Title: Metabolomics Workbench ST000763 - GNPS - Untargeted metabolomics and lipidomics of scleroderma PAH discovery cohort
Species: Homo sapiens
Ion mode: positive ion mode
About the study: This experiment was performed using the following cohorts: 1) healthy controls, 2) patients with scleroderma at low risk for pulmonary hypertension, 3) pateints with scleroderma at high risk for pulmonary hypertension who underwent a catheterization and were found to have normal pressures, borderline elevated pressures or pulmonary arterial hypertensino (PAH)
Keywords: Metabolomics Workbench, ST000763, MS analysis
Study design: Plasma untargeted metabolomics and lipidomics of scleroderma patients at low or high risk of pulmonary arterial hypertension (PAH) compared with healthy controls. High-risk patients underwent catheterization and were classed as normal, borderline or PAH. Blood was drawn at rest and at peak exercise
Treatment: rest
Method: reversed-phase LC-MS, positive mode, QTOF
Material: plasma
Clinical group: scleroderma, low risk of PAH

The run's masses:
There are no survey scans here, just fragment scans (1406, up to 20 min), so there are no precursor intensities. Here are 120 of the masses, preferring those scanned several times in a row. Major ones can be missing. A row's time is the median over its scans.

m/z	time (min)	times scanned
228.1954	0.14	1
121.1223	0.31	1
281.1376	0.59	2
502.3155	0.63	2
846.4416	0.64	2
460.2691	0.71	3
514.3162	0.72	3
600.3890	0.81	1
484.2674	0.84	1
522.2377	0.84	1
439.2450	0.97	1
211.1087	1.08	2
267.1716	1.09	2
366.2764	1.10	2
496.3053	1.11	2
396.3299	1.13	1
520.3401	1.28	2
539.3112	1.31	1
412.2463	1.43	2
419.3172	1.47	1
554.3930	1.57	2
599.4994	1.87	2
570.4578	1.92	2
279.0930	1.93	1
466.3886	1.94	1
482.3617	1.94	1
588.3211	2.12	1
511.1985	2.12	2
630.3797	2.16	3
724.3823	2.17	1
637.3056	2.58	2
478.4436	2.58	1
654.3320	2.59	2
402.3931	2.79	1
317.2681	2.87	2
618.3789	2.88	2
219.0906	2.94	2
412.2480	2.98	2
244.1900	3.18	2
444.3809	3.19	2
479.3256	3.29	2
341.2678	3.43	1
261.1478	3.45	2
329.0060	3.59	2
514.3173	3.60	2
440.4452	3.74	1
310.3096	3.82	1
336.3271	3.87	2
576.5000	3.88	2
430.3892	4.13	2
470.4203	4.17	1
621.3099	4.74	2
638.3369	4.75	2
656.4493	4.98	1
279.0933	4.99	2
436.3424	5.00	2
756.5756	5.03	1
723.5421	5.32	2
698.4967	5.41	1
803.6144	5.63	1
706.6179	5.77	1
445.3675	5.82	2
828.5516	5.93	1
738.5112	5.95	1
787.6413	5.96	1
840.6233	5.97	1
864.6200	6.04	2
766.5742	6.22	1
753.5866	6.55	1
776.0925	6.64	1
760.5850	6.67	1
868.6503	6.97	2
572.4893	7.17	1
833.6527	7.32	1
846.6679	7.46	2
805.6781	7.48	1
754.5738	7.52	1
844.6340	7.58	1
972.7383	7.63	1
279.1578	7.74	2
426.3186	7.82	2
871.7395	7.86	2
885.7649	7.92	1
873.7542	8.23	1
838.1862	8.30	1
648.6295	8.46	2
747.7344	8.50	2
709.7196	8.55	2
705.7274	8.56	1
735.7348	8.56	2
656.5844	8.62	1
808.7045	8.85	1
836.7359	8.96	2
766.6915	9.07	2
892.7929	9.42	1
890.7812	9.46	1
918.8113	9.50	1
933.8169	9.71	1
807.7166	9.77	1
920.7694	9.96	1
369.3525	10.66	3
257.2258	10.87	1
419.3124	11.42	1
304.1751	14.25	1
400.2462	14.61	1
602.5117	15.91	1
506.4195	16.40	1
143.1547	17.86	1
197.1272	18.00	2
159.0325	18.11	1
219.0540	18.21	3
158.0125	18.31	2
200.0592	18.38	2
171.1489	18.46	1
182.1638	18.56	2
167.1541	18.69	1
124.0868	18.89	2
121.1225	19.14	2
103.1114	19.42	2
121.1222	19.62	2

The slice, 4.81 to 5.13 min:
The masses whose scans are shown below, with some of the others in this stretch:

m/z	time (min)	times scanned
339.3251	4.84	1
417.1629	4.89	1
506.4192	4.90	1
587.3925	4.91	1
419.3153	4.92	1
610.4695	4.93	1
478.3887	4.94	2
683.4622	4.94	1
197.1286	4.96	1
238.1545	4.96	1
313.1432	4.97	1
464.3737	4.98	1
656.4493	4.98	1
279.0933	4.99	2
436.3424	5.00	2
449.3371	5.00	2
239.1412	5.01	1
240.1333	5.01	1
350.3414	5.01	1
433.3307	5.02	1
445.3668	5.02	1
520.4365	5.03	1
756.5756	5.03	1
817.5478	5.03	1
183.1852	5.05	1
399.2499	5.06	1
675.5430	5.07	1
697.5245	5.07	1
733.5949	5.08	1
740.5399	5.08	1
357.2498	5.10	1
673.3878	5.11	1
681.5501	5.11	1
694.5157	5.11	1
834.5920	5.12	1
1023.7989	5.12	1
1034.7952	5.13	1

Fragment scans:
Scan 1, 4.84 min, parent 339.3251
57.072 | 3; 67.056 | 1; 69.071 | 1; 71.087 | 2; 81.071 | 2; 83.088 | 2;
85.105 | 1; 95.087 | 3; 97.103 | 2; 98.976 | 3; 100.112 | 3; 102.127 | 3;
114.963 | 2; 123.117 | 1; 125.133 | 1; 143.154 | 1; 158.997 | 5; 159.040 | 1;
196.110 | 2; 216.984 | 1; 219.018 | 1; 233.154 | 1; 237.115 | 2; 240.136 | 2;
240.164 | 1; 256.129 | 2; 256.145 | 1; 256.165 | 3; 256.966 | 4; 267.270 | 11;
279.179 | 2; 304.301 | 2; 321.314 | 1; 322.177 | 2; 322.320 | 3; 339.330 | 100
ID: Precursor loses H2O to 321.314. Low-mass fragments fit 125.133 C9H17+, 123.117 C9H15+, 102.127 C6H16N+, 100.112 C6H14N+, 81.071 C6H9+, 69.071 C5H9+.

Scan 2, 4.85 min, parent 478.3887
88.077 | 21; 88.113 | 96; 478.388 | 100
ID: Ion formula probably C29H52NO4+. A better scan would help confirm this.

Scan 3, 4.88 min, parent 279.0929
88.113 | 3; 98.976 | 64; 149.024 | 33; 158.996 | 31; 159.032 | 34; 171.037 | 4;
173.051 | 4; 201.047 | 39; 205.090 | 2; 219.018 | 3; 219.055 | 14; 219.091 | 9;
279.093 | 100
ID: The ion is C18H16OP+. Much of the strong signal is not assigned to this ion.

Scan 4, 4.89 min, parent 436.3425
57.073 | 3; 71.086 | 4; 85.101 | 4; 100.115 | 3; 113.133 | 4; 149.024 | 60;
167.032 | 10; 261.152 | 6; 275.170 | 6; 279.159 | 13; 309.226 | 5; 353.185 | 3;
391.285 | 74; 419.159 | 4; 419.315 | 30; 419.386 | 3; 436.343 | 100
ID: C26H46NO4+; most likely C26H42O4 as [M+NH4]+. No structure assigned. Confidence 0.92.
Peak formulas, by exact mass:
- 436.343 = C26H46NO4+ precursor
- 419.315 = C26H43O4+ (loss of NH3)
- 391.285 = C24H39O4+ (loss of C2H7N)
- 279.159 = C16H23O4+
- 149.024 = C8H5O3+
- 113.133 = C8H17+
- 85.101 = C6H13+
- 71.086 = C5H11+

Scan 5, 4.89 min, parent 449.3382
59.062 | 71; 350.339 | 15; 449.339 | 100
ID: Ion formula probably C29H46NaO2+. This ion alone may not settle the call.

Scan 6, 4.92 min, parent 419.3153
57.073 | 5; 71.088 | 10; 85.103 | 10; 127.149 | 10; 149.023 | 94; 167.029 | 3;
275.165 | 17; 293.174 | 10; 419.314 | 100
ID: Elutes with scan 4, and together they fit one molecule, C26H42O4, as [M+NH4]+ there and [M+H]+ here. Going by this scan only: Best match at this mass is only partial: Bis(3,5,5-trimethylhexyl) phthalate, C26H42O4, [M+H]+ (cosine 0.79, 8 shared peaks). Ranked ion formulas (unconfirmed): C26H43O4+, score 0.53. Top candidate: [M+H]+ of C26H42O4. Under C26H43O4+: assigned ions: 275.165 C17H23O3+, 149.023 C8H5O3+, 127.149 C9H19+.

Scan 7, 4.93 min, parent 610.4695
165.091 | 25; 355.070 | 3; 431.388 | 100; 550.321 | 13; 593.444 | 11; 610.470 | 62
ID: Tentatively Cc1c(C)c2c(c(C)c1OC1OC(CO)C(O)C(O)C1O)CCC(C)(CCCC(C)CCCC(C)CCCC(C)C)O2 or a related isomer (C35H60O7, [M+NH4]+). Confidence 0.67.
Peak formulas, by exact mass:
- 610.470 = C35H64NO7+ precursor
- 593.444 = C35H61O7+ (loss of NH3)
- 431.388 = C29H51O2+
- 165.091 = C10H13O2+

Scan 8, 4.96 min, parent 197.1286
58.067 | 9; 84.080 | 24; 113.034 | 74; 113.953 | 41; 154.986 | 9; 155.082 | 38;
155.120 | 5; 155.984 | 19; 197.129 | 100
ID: Ion formula probably C10H17N2O2+. This ion alone may not settle the call. Confidence 0.72.
Peak formulas, by exact mass:
- 197.129 = C10H17N2O2+ precursor
- 155.082 = C7H11N2O2+ (loss of C3H6)
- 113.034 = C4H5N2O2+ (loss of C6H12)
- 84.080 = C5H10N+

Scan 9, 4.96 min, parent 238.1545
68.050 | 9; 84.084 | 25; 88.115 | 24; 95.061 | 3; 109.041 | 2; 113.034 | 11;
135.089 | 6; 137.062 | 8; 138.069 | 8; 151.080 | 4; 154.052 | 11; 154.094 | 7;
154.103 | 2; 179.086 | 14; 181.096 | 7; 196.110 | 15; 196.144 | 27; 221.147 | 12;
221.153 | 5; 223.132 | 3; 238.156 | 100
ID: Precursor loses C2H2O to 196.144. Low-mass fragments fit 113.034 C4H5N2O2+, 95.061 C5H7N2+, 68.050 C4H6N+.

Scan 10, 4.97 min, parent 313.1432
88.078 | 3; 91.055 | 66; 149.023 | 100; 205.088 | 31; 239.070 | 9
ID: [M+H]+ of C19H20O4; probably Benzyl butyl phthalate, CCCCOC(=O)c1ccccc1C(=O)OCc1ccccc1 or a near isomer. Confidence 0.81. Likely class: Benzene and substituted derivatives.
Structure candidates for C19H20O4 [M+H]+, most likely first:
- Benzyl butyl phthalate, CCCCOC(=O)c1ccccc1C(=O)OCc1ccccc1: 0.45
- not listed: 0.55
Peak formulas, by exact mass:
- 239.070 = C15H11O3+ (loss of C4H10O)
- 205.088 = C12H13O3+
- 149.023 = C8H5O3+
- 91.055 = C7H7+

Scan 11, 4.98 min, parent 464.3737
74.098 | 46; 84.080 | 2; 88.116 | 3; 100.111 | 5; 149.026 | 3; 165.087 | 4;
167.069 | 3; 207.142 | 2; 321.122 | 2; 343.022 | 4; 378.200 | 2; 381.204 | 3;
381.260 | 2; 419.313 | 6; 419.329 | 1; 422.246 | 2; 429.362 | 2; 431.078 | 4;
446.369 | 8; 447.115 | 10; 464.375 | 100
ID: Ion formula probably C28H50NO4+. A better scan would help confirm this.

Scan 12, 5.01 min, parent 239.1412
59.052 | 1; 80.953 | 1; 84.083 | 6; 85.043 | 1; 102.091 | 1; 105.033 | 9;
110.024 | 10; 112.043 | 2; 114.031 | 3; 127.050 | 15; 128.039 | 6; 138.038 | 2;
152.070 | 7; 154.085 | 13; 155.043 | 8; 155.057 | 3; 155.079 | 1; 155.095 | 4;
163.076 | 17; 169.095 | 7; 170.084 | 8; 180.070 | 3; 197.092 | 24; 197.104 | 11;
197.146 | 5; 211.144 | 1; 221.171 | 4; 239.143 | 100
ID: Low-mass fragments fit 127.050 C5H7N2O2+.

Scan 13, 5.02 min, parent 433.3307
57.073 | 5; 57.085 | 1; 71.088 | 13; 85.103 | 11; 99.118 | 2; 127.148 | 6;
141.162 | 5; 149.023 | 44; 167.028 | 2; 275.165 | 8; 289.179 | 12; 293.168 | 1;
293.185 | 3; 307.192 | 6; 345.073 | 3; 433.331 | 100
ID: C27H45O4+; most likely C27H44O4 as [M+H]+. No structure assigned. A better scan would help confirm this. Confidence 0.92.
Structure candidates for C27H44O4 [M+H]+, most likely first:
- 2-O-decyl 1-O-nonyl benzene-1,2-dicarboxylate, CCCCCCCCCCOC(=O)c1ccccc1C(=O)OCCCCCCCCC: 0.07
- C=CC(C)(C)OC(=O)C(C)C1CCC2C3C(O)CC4CC(O)CCC4(C)C3CCC12C: 0.04
- not listed: 0.89
Peak formulas, by exact mass:
- 433.331 = C27H45O4+ precursor
- 307.192 = C18H27O4+
- 289.179 = C18H25O3+
- 275.165 = C17H23O3+
- 149.023 = C8H5O3+
- 127.148 = C9H19+
- 99.118 = C7H15+

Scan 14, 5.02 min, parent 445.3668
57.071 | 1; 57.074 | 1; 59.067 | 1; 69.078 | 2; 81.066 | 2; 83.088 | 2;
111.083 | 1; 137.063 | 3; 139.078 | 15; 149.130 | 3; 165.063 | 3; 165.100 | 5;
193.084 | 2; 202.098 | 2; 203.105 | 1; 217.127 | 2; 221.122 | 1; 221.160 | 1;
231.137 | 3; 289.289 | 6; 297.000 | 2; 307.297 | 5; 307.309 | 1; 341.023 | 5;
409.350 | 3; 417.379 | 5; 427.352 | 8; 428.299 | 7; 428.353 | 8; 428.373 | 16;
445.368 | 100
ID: The ion is C29H49O3+. A better scan would help confirm this.

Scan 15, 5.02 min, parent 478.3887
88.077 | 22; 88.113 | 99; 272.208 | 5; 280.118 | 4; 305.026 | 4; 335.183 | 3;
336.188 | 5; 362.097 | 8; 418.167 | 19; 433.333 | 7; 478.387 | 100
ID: Ranked ion formulas (unconfirmed): C29H52NO4+, score 0.10. Low-mass fragments fit 88.113 C5H14N+.

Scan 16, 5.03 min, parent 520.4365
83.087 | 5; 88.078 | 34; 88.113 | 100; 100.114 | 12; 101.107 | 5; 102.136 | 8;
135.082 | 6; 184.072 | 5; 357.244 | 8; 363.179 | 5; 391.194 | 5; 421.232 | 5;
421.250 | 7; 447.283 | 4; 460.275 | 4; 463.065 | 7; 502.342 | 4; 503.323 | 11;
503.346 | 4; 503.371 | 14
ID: Low-mass fragments fit 101.107 C5H13N2+, 88.113 C5H14N+.

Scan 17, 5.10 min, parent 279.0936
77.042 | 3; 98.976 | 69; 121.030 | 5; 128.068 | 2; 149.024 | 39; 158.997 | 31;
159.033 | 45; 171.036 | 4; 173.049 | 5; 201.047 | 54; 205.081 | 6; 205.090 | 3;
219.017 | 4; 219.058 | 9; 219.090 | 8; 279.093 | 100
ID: The ion is C18H16OP+. Much of the strong signal is not assigned to this ion.

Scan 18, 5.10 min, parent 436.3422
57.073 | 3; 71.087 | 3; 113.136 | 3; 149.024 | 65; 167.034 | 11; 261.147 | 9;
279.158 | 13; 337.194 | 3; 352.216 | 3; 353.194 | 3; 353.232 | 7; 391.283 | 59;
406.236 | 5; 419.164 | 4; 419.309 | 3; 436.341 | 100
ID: Ion formula probably C26H46NO4+. The call may need more than this one scan.

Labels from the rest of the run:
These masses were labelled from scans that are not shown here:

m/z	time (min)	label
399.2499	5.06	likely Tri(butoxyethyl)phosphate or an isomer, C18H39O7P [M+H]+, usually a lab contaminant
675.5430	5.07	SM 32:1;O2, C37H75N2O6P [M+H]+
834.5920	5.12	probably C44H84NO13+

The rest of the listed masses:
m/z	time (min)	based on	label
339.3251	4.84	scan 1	unknown
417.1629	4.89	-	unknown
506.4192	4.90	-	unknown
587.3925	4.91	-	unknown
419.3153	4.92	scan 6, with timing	probably [M+H]+ of the molecule that gives 436.3424 (C26H42O4)
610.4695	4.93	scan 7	tentatively Cc1c(C)c2c(c(C)c1OC1OC(CO)C(O)C(O)C1O)CCC(C)(CCCC(C)CCCC(C)CCCC(C)C)O2 or an isomer, C35H60O7 [M+NH4]+
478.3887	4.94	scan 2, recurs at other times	tentatively C29H52NO4+ (perhaps background, or a peak's tail)
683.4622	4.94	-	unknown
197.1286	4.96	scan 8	tentatively C10H17N2O2+
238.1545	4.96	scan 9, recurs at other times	unknown (perhaps background, or a peak's tail)
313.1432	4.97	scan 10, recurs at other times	likely Benzyl butyl phthalate or an isomer, C19H20O4 [M+H]+, usually a lab contaminant (perhaps background, or a peak's tail)
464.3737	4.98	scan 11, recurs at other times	tentatively C28H50NO4+ (perhaps background, or a peak's tail)
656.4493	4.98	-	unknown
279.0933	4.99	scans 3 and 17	probably C18H16OP+ (the spectrum may be mixed)
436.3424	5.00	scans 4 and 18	probably C26H42O4 [M+NH4]+
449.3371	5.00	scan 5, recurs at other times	tentatively C29H46NaO2+ (perhaps background, or a peak's tail)
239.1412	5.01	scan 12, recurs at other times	unknown (perhaps background, or a peak's tail)
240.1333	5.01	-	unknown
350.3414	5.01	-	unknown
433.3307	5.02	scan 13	probably C27H44O4 [M+H]+
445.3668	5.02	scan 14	probably C29H49O3+
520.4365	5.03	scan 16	unknown
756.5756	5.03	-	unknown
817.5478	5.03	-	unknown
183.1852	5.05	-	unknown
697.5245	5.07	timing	probably [M+Na]+ of the molecule that gives 675.5430 (SM 32:1;O2)
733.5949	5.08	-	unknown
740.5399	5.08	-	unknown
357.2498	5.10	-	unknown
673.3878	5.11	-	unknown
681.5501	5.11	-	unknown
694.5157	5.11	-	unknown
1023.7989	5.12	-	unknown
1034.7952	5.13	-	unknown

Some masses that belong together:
- At 5.00 min, 2 masses probably come from one molecule, C26H42O4: 436.3424 [M+NH4]+ and 419.3153 [M+H]+.
- At 5.07 min, 2 masses probably come from one molecule, SM 32:1;O2 (C37H75N2O6P): 675.5430 [M+H]+ and 697.5245 [M+Na]+.